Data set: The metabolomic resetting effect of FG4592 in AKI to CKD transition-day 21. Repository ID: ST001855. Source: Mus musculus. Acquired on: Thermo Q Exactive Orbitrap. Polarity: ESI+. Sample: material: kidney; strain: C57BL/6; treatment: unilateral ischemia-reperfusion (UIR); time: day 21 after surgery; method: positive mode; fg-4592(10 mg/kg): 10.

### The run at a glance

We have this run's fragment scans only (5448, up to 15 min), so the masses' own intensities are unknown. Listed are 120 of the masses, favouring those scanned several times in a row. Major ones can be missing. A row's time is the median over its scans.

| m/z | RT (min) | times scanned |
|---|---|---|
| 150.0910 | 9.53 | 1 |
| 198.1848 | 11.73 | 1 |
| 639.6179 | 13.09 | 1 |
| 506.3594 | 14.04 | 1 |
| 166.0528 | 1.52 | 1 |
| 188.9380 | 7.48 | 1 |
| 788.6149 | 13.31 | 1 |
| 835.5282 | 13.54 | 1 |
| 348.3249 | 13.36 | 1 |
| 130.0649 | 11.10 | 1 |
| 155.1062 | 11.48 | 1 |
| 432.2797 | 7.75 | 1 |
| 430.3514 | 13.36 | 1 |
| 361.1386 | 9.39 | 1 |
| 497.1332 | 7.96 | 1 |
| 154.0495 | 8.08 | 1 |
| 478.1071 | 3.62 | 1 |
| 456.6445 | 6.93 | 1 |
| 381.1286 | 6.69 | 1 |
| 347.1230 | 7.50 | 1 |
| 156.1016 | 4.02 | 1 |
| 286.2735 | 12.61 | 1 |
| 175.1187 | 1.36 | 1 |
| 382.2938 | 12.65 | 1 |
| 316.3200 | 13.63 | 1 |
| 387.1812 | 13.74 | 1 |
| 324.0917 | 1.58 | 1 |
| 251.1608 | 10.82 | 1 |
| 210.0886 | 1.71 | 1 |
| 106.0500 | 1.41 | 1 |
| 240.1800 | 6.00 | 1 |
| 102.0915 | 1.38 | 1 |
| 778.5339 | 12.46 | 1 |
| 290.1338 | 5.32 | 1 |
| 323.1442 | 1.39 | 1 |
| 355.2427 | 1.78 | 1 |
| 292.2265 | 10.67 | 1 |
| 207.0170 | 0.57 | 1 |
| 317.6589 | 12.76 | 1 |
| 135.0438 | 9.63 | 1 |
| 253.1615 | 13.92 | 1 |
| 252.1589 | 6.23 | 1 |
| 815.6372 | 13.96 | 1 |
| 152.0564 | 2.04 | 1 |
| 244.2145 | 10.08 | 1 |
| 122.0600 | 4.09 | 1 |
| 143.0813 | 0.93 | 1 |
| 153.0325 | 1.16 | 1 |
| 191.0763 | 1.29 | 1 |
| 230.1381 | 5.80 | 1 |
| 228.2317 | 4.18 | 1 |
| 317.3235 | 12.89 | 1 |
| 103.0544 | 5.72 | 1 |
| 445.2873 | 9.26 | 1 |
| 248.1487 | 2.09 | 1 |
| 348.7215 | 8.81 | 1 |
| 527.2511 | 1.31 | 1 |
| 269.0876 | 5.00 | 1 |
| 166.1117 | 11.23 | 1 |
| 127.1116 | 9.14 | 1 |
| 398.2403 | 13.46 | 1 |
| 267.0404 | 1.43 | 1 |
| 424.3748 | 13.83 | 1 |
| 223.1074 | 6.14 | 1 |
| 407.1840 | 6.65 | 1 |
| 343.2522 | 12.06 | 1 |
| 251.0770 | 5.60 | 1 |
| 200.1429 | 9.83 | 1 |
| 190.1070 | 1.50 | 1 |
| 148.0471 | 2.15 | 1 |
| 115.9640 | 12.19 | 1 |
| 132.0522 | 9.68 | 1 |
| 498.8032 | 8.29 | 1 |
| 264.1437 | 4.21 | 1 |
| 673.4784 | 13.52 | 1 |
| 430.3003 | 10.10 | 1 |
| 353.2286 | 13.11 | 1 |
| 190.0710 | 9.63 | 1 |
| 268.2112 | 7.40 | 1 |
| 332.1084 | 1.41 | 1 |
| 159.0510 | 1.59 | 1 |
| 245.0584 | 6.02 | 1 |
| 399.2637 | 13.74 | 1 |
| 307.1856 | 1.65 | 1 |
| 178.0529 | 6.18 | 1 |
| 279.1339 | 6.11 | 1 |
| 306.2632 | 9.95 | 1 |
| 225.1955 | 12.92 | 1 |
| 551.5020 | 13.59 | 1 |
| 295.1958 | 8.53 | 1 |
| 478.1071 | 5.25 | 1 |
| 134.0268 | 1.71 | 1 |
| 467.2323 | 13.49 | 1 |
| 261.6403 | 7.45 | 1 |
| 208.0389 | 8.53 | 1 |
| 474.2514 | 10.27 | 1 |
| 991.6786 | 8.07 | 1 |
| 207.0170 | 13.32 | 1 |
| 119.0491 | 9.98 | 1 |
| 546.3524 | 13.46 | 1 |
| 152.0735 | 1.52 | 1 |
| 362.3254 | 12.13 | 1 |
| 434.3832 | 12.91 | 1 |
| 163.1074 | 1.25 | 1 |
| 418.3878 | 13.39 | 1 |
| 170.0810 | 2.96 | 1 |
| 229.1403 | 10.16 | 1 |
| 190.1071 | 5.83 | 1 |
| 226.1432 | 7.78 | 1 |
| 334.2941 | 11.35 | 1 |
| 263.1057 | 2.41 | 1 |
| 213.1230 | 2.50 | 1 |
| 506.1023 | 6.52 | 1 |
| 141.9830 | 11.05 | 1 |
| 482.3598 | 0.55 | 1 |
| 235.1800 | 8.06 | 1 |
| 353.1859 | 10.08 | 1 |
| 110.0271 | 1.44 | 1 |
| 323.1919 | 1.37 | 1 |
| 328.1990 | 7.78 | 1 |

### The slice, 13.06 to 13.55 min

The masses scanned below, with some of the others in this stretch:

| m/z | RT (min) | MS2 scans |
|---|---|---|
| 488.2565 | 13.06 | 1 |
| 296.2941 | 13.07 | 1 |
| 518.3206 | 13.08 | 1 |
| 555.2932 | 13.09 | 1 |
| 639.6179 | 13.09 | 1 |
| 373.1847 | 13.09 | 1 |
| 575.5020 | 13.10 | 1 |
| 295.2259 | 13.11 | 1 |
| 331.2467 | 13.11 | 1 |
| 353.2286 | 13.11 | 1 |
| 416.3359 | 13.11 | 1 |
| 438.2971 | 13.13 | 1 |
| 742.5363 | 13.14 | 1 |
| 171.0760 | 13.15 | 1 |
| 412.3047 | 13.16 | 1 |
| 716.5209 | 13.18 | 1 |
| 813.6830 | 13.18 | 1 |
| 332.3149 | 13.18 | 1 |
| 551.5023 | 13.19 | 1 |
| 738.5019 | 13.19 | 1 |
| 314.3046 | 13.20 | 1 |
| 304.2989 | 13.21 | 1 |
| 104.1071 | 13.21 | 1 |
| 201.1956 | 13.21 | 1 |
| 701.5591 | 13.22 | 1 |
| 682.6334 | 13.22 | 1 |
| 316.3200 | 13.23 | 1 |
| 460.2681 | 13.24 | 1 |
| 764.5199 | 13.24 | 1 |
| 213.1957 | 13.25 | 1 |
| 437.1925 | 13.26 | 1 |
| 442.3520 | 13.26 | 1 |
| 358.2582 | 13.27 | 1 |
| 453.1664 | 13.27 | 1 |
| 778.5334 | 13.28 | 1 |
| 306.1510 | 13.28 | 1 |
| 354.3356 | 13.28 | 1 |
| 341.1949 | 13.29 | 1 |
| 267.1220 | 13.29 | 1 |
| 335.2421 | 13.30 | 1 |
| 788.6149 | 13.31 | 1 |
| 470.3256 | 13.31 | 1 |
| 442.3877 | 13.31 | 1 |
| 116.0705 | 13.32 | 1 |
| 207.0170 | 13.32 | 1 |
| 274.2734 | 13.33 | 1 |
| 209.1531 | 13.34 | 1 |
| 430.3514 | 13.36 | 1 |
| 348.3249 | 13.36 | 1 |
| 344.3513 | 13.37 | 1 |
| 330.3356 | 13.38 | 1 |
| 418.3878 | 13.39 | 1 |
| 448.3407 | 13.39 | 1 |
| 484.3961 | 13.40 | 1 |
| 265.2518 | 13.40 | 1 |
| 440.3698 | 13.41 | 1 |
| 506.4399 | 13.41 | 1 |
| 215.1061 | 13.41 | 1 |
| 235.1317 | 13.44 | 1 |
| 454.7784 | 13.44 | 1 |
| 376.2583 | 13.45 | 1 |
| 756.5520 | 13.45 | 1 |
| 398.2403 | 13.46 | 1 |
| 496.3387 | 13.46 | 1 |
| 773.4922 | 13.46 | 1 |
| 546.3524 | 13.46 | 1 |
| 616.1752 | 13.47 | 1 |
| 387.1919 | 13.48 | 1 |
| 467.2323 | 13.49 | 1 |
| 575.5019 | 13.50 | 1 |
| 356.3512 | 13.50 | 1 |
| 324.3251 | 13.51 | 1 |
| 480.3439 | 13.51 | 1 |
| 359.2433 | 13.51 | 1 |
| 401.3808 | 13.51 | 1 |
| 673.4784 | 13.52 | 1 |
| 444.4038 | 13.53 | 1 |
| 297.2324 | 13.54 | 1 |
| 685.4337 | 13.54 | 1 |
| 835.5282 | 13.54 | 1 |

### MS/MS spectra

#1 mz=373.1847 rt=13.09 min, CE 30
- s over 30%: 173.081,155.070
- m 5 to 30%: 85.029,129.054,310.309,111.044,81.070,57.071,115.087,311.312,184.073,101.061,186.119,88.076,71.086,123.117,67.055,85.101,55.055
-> Ranked ion formulas (unconfirmed): C18H29O8+ 0.77. If right, neutral C18H28O8, [M+H]+. Under C18H29O8+: fragments: 173.081 C8H13O4+, 155.070 C8H11O3+, 129.054 C6H9O3+, 123.117 C9H15+, 111.044 C6H7O2+, 101.061 C5H9O2+, 85.101 C6H13+, 85.029 C4H5O2+, 81.070 C6H9+, 71.086 C5H11+, 67.055 C5H7+, 57.071 C4H9+, 55.055 C4H7+.

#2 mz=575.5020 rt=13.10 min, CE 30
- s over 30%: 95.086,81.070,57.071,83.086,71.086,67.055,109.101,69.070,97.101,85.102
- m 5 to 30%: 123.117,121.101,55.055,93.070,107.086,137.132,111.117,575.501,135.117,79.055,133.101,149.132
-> Likely formula C37H68O5 ([M+H-H2O]+, ion C37H67O4+). (p = 0.95). Likely class: Glycerolipids.
Annotated peaks:
- m/z 575.501 C37H67O4+ (precursor)
- m/z 149.132 C11H17+
- m/z 137.132 C10H17+
- m/z 135.117 C10H15+
- m/z 133.101 C10H13+
- m/z 123.117 C9H15+
- m/z 121.101 C9H13+
- m/z 111.117 C8H15+
- m/z 109.101 C8H13+
- m/z 107.086 C8H11+
- m/z 97.101 C7H13+
- m/z 95.086 C7H11+
- m/z 93.070 C7H9+
- m/z 85.102 C6H13+
- m/z 83.086 C6H11+
- m/z 81.070 C6H9+
- m/z 79.055 C6H7+
- m/z 71.086 C5H11+
- m/z 69.070 C5H9+
- m/z 67.055 C5H7+
- m/z 57.071 C4H9+
- m/z 55.055 C4H7+

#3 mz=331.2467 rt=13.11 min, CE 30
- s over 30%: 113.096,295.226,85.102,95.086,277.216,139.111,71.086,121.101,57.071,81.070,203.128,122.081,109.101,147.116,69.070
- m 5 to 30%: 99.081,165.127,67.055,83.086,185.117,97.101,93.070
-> Likely formula C18H34O5 ([M+H]+, ion C18H35O5+). (p = 0.95).
Annotated peaks:
- m/z 295.226 C18H31O3+
- m/z 277.216 C18H29O2+
- m/z 203.128 C10H19O4+
- m/z 185.117 C10H17O3+
- m/z 165.127 C11H17O+
- m/z 147.116 C11H15+
- m/z 139.111 C9H15O+
- m/z 121.101 C9H13+
- m/z 113.096 C7H13O+
- m/z 109.101 C8H13+
- m/z 99.081 C6H11O+
- m/z 97.101 C7H13+
- m/z 95.086 C7H11+
- m/z 93.070 C7H9+
- m/z 85.102 C6H13+
- m/z 83.086 C6H11+
- m/z 81.070 C6H9+
- m/z 71.086 C5H11+
- m/z 69.070 C5H9+
- m/z 67.055 C5H7+
- m/z 57.071 C4H9+

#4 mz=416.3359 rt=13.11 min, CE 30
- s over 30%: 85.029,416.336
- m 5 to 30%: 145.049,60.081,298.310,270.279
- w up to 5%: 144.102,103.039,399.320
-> Level 3: CAR 16:0;O | C23H45NO5 | [M+H]+.
Annotated peaks:
- m/z 416.336 C23H46NO5+ (precursor)
- m/z 270.279 C17H36NO+
- m/z 145.049 C6H9O4+
- m/z 144.102 C7H14NO2+
- m/z 85.029 C4H5O2+
- m/z 60.081 C3H10N+

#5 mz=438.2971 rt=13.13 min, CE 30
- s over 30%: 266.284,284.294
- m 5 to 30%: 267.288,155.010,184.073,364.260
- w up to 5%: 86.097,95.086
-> LPE O-16:1, C21H44NO6P, [M+H]+ (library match). Class: ether lysophosphatidylethanolamine.
Annotated peaks:
- m/z 364.260 C18H39NO4P+
- m/z 284.294 C18H38NO+
- m/z 266.284 C18H36N+
- m/z 155.010 C3H8O5P+
- m/z 95.086 C7H11+

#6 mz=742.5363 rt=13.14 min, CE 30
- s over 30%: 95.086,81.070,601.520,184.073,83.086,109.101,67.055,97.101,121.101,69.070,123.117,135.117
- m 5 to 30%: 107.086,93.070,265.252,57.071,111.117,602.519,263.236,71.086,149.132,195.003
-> Ion formula C41H77NO8P+; adduct and structure open. (p = 1.00). Likely class: Glycerophospholipids.
Annotated peaks:
- m/z 601.520 C39H69O4+
- m/z 265.252 C18H33O+
- m/z 263.236 C18H31O+
- m/z 184.073 C5H15NO4P+
- m/z 149.132 C11H17+
- m/z 135.117 C10H15+
- m/z 123.117 C9H15+
- m/z 121.101 C9H13+
- m/z 111.117 C8H15+
- m/z 109.101 C8H13+
- m/z 107.086 C8H11+
- m/z 97.101 C7H13+
- m/z 95.086 C7H11+
- m/z 93.070 C7H9+
- m/z 83.086 C6H11+
- m/z 81.070 C6H9+
- m/z 71.086 C5H11+
- m/z 69.070 C5H9+
- m/z 67.055 C5H7+
- m/z 57.071 C4H9+

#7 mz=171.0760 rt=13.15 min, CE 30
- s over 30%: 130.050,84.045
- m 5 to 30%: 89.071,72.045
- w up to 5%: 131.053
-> Ion formula C7H11N2O3+; adduct and structure open. (p = 0.99).
Annotated peaks:
- m/z 130.050 C5H8NO3+
- m/z 89.071 C3H9N2O+
- m/z 84.045 C4H6NO+
- m/z 72.045 C3H6NO+

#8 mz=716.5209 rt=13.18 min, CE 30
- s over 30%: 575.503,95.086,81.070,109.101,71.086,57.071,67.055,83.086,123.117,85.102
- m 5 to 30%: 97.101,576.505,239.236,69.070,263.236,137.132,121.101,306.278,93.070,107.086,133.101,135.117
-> Lipid: PE 34:2 (C39H74NO8P, [M+H]+).
Annotated peaks:
- m/z 575.503 C37H67O4+
- m/z 239.236 C16H31O+
- m/z 137.132 C10H17+
- m/z 135.117 C10H15+
- m/z 133.101 C10H13+
- m/z 123.117 C9H15+
- m/z 121.101 C9H13+
- m/z 109.101 C8H13+
- m/z 107.086 C8H11+
- m/z 97.101 C7H13+
- m/z 95.086 C7H11+
- m/z 93.070 C7H9+
- m/z 85.102 C6H13+
- m/z 83.086 C6H11+
- m/z 81.070 C6H9+
- m/z 71.086 C5H11+
- m/z 69.070 C5H9+
- m/z 67.055 C5H7+
- m/z 57.071 C4H9+

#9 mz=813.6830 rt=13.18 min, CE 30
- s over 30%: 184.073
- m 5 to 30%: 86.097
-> [M+H]+ of SM 42:2;O2, C47H93N2O6P (rule-based lipid annotation).
Annotated peaks:
- m/z 184.073 C5H15NO4P+
- m/z 86.097 C5H12N+

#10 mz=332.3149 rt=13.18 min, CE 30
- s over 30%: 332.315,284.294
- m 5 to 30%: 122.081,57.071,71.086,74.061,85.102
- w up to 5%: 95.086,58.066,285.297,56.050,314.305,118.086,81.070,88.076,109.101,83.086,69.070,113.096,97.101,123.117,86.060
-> Ion formula C19H42NO3+; adduct and structure open. (p = 0.97). Likely class: Organonitrogen compounds.
Possible structures for C19H42NO3 [M]+ (probability):
- CCCCCCCCCCCCCCC[N+](O)(CCO)CCO (in silico) (0.14)
- something else (0.86)
Annotated peaks:
- m/z 332.315 C19H42NO3+ (precursor)
- m/z 314.305 C19H40NO2+
- m/z 284.294 C18H38NO+
- m/z 123.117 C9H15+
- m/z 122.081 C4H12NO3+
- m/z 118.086 C5H12NO2+
- m/z 113.096 C7H13O+
- m/z 109.101 C8H13+
- m/z 97.101 C7H13+
- m/z 95.086 C7H11+
- m/z 88.076 C4H10NO+
- m/z 86.060 C4H8NO+
- m/z 85.102 C6H13+
- m/z 83.086 C6H11+
- m/z 81.070 C6H9+
- m/z 74.061 C3H8NO+
- m/z 71.086 C5H11+
- m/z 69.070 C5H9+
- m/z 58.066 C3H8N+
- m/z 57.071 C4H9+
- m/z 56.050 C3H6N+

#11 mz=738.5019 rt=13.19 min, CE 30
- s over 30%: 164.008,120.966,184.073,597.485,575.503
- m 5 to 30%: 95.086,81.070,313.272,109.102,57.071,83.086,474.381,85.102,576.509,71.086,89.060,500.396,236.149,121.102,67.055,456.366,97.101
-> Best ion formula, uncertain: C39H74NNaO8P+. This ion alone may not settle the call. (p = 0.79).
Annotated peaks:
- m/z 597.485 C37H66NaO4+
- m/z 456.366 C24H51NNaO5+
- m/z 236.149 C10H22NO5+
- m/z 164.008 C2H8NNaO4P+
- m/z 121.102 C9H13+
- m/z 109.102 C8H13+
- m/z 97.101 C7H13+
- m/z 95.086 C7H11+
- m/z 85.102 C6H13+
- m/z 83.086 C6H11+
- m/z 81.070 C6H9+
- m/z 71.086 C5H11+
- m/z 67.055 C5H7+
- m/z 57.071 C4H9+

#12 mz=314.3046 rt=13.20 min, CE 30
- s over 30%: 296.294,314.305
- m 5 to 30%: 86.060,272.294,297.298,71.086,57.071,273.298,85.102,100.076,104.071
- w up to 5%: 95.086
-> Likely formula C19H39NO2 ([M+H]+, ion C19H40NO2+). (p = 0.86).
Annotated peaks:
- m/z 314.305 C19H40NO2+ (precursor)
- m/z 296.294 C19H38NO+
- m/z 272.294 C17H38NO+
- m/z 104.071 C4H10NO2+
- m/z 100.076 C5H10NO+
- m/z 86.060 C4H8NO+
- m/z 85.102 C6H13+
- m/z 71.086 C5H11+
- m/z 57.071 C4H9+

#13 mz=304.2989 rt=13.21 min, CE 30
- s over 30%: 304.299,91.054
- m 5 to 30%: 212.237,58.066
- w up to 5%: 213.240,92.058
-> Benzododecinium, CCCCCCCCCCCC[N+](C)(C)Cc1ccccc1 or a close isomer (C21H38N, [M]+). (p = 0.96).
Annotated peaks:
- m/z 304.299 C21H38N+ (precursor)
- m/z 212.237 C14H30N+
- m/z 91.054 C7H7+
- m/z 58.066 C3H8N+

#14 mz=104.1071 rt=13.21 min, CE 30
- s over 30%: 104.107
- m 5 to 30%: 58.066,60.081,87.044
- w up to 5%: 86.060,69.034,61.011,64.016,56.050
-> Choline, C[N+](C)(C)CCO; C5H14NO, [M]+. No standard was run. (p = 0.94). Likely class: Organonitrogen compounds.
Possible structures for C5H14NO [M]+ (probability):
- Choline, C[N+](C)(C)CCO (0.94)
- something else (0.06)
Annotated peaks:
- m/z 104.107 C5H14NO+ (precursor)
- m/z 60.081 C3H10N+ protonated trimethylamine
- m/z 58.066 C3H8N+ dimethyliminium

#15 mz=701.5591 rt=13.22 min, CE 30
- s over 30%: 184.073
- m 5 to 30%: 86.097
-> Fragments are those of a sphingomyelin. Mass fits SM 34:2;O2, C39H77N2O6P, as [M+H]+. Only the total of carbons and double bonds is known.
Annotated peaks:
- m/z 184.073 C5H15NO4P+
- m/z 86.097 C5H12N+

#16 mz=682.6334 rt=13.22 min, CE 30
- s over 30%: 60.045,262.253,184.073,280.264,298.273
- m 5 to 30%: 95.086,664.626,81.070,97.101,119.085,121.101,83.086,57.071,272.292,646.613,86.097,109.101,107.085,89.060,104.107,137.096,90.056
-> Mass differences fit H2O to 664.626. Fragments with one fitting formula: 137.096 C9H13O+, 121.101 C9H13+, 119.085 C9H11+, 109.101 C8H13+, 107.085 C8H11+, 104.107 C5H14NO+, 97.101 C7H13+, 95.086 C7H11+, 90.056 C3H8NO2+, 89.060 C4H9O2+, 86.097 C5H12N+, 83.086 C6H11+, 81.070 C6H9+.

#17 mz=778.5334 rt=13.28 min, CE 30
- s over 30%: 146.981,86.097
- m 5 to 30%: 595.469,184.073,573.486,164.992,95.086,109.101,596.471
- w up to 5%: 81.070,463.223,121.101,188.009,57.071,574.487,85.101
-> Likely formula C42H78NO8P ([M+Na]+, ion C42H78NNaO8P+). (p = 0.93). Likely class: Glycerophospholipids.
Annotated peaks:
- m/z 573.486 C35H66NaO4+
- m/z 463.223 C23H37NaO6P+
- m/z 164.992 C2H7NaO5P+
- m/z 146.981 C2H5NaO4P+
- m/z 109.101 C8H13+
- m/z 95.086 C7H11+
- m/z 86.097 C5H12N+
- m/z 81.070 C6H9+

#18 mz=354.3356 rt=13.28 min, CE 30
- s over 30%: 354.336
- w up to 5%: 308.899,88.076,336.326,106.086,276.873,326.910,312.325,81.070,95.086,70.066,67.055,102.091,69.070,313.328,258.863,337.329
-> Ion formula C22H44NO2+; adduct and structure open. (p = 0.99).
Annotated peaks:
- m/z 354.336 C22H44NO2+ (precursor)
- m/z 336.326 C22H42NO+
- m/z 106.086 C4H12NO2+
- m/z 102.091 C5H12NO+
- m/z 95.086 C7H11+
- m/z 88.076 C4H10NO+
- m/z 81.070 C6H9+
- m/z 70.066 C4H8N+
- m/z 69.070 C5H9+
- m/z 67.055 C5H7+

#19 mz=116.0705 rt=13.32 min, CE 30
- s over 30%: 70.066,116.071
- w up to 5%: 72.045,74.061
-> Ion formula C5H10NO2+; adduct and structure open. (p = 1.00). Likely class: Carboxylic acids and derivatives.
Annotated peaks:
- m/z 116.071 C5H10NO2+ (precursor)
- m/z 72.045 C3H6NO+
- m/z 70.066 C4H8N+

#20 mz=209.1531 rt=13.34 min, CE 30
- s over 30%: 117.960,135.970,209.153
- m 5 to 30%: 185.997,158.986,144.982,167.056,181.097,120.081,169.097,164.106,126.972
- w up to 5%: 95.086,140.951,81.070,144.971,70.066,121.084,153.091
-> Best ion formula, uncertain: C13H21O2+. Some main peaks are unassigned, so the spectrum may be mixed. The spectrum may be mixed.

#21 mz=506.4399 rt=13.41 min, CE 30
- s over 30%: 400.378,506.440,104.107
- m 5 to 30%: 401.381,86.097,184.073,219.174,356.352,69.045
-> Ranked ion formulas (unconfirmed): C28H60NO6+ 0.85. Under C28H60NO6+: fragments: 400.378 C24H50NO3+, 356.352 C22H46NO2+, 219.174 C15H23O+.

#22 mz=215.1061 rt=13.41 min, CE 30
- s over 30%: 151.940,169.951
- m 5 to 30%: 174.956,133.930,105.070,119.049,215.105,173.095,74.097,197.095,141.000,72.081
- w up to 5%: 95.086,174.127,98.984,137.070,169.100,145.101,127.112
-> Best ion formula, uncertain: C14H15O2+. Some main peaks are unassigned, so the spectrum may be mixed.

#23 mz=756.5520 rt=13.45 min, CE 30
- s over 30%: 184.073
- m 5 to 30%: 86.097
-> Lipid: PC 34:3 (C42H78NO8P, [M+H]+).
Annotated peaks:
- m/z 184.073 C5H15NO4P+
- m/z 86.097 C5H12N+

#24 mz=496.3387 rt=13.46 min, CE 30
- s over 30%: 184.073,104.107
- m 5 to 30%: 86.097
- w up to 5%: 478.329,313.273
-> Fragments are those of a lysophosphatidylcholine. Mass fits LPC 16:0, C24H50NO7P, as [M+H]+.
Annotated peaks:
- m/z 184.073 C5H15NO4P+
- m/z 104.107 C5H14NO+
- m/z 86.097 C5H12N+

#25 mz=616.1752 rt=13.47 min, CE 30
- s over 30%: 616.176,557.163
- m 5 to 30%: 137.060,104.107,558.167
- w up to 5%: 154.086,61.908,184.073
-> Ranked ion formulas (unconfirmed): C35H29F3NO4S+ 0.25. Fragments with one fitting formula: 154.086 C8H12NO2+, 104.107 C5H14NO+. Often a marker: 104.107 (choline); isomers are possible.

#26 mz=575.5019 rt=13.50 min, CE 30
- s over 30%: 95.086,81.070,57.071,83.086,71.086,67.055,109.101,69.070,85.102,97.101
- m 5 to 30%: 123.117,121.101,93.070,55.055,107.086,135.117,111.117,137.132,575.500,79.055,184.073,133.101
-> Likely formula C37H68O5 ([M+H-H2O]+, ion C37H67O4+). (p = 0.95). Likely class: Glycerolipids.
Annotated peaks:
- m/z 575.500 C37H67O4+ (precursor)
- m/z 137.132 C10H17+
- m/z 135.117 C10H15+
- m/z 133.101 C10H13+
- m/z 123.117 C9H15+
- m/z 121.101 C9H13+
- m/z 111.117 C8H15+
- m/z 109.101 C8H13+
- m/z 107.086 C8H11+
- m/z 97.101 C7H13+
- m/z 95.086 C7H11+
- m/z 93.070 C7H9+
- m/z 85.102 C6H13+
- m/z 83.086 C6H11+
- m/z 81.070 C6H9+
- m/z 79.055 C6H7+
- m/z 71.086 C5H11+
- m/z 69.070 C5H9+
- m/z 67.055 C5H7+
- m/z 57.071 C4H9+
- m/z 55.055 C4H7+

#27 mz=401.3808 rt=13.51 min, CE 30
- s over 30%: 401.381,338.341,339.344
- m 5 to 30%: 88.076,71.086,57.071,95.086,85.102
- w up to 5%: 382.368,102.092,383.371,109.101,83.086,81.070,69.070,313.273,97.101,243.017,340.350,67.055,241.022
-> Ion formula C24H50NO3+; adduct and structure open. What was isolated is the M+1 isotope of that ion.

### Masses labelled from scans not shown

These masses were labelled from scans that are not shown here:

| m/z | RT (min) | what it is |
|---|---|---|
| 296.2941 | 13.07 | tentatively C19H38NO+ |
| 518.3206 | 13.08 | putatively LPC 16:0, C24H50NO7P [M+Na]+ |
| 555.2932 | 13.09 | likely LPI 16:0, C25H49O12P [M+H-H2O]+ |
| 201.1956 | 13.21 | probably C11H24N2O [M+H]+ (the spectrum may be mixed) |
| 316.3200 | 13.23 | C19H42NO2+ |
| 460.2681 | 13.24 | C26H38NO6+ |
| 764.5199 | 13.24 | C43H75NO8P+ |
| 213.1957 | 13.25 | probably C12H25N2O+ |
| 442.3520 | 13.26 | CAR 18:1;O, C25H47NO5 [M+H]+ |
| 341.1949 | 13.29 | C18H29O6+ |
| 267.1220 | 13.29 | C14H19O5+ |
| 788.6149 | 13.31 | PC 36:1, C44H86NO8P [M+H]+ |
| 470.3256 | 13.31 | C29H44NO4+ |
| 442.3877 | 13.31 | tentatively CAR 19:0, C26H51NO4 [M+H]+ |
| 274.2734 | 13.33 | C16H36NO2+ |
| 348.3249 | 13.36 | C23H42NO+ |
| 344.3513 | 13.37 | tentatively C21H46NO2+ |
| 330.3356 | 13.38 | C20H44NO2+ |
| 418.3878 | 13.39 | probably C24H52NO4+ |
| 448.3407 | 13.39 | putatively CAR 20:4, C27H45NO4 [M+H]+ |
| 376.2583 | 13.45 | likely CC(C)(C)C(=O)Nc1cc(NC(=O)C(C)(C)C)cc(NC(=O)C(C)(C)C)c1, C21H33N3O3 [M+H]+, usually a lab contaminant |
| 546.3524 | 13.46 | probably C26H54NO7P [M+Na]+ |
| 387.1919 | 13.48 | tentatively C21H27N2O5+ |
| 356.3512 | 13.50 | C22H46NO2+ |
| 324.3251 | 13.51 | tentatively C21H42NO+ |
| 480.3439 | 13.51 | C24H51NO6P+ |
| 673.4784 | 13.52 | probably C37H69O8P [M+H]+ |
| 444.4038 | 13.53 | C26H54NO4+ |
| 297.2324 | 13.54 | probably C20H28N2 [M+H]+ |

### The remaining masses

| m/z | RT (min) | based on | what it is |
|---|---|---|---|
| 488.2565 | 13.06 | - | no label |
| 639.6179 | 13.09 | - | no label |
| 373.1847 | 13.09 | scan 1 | no label |
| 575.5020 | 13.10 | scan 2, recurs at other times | probably C37H68O5 [M+H-H2O]+ (perhaps background, or a peak's tail) |
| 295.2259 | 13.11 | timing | probably [M+H-2H2O]+ of the molecule that gives 331.2467 (C18H34O5) |
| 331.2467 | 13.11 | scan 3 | probably C18H34O5 [M+H]+ |
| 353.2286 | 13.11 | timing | probably [M+Na]+ of the molecule that gives 331.2467 (C18H34O5) |
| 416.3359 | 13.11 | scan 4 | CAR 16:0;O, C23H45NO5 [M+H]+ |
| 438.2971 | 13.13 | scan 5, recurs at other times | putatively LPE O-16:1, C21H44NO6P [M+H]+ (perhaps background, or a peak's tail) |
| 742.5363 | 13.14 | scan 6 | C41H77NO8P+ |
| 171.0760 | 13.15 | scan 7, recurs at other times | C7H11N2O3+ (perhaps background, or a peak's tail) |
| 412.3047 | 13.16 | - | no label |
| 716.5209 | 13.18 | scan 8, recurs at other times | PE 34:2, C39H74NO8P [M+H]+ (perhaps background, or a peak's tail) |
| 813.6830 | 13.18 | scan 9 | SM 42:2;O2, C47H93N2O6P [M+H]+ |
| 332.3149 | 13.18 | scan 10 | C19H42NO3+ |
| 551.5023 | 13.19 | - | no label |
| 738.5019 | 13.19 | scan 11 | tentatively C39H74NNaO8P+ |
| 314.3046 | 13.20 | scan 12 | probably C19H39NO2 [M+H]+ |
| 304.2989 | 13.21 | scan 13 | Benzododecinium or an isomer, C21H38N [M]+, usually a lab contaminant |
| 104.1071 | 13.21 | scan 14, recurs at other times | Choline, C5H14NO [M]+ (perhaps background, or a peak's tail) |
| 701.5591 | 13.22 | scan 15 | SM 34:2;O2, C39H77N2O6P [M+H]+ |
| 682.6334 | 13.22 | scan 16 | no label |
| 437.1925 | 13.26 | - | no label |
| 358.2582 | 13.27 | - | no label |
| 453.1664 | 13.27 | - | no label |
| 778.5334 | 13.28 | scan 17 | probably C42H78NO8P [M+Na]+ |
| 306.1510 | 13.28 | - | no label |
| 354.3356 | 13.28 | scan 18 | C22H44NO2+ |
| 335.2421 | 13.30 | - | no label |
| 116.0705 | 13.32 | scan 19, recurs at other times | C5H10NO2+ (perhaps background, or a peak's tail) |
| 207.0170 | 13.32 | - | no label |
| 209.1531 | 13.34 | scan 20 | tentatively C13H21O2+ (the spectrum may be mixed) |
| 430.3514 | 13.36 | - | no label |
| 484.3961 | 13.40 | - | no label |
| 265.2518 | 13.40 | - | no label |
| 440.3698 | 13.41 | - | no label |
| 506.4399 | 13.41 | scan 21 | no label |
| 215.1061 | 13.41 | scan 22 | tentatively C14H15O2+ (the spectrum may be mixed) |
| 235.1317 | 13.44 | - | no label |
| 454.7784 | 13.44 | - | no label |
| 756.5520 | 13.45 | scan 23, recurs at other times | PC 34:3, C42H78NO8P [M+H]+ (perhaps background, or a peak's tail) |
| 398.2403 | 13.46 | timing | probably [M+Na]+ of the molecule that gives 376.2583 (C21H33N3O3), usually a lab contaminant |
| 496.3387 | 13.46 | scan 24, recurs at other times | LPC 16:0, C24H50NO7P [M+H]+ (perhaps background, or a peak's tail) |
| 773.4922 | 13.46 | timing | probably [2M+Na]+ of the molecule that gives 376.2583 (C21H33N3O3), usually a lab contaminant |
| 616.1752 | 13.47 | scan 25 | no label |
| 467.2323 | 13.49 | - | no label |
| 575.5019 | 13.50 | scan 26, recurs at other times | probably C37H68O5 [M+H-H2O]+ (perhaps background, or a peak's tail) |
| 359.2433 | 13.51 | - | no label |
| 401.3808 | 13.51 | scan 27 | perhaps an isotope peak of C24H50NO3+ |
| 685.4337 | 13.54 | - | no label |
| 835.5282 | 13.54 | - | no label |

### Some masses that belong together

- At 13.11 min, 3 masses probably come from one molecule, C18H34O5: 331.2467 [M+H]+, 353.2286 [M+Na]+ and 295.2259 [M+H-2H2O]+.
- At 13.45 min, 3 masses probably come from one molecule, likely CC(C)(C)C(=O)Nc1cc(NC(=O)C(C)(C)C)cc(NC(=O)C(C)(C)C)c1 (C21H33N3O3), usually a lab contaminant: 376.2583 [M+H]+, 398.2403 [M+Na]+ and 773.4922 [2M+Na]+.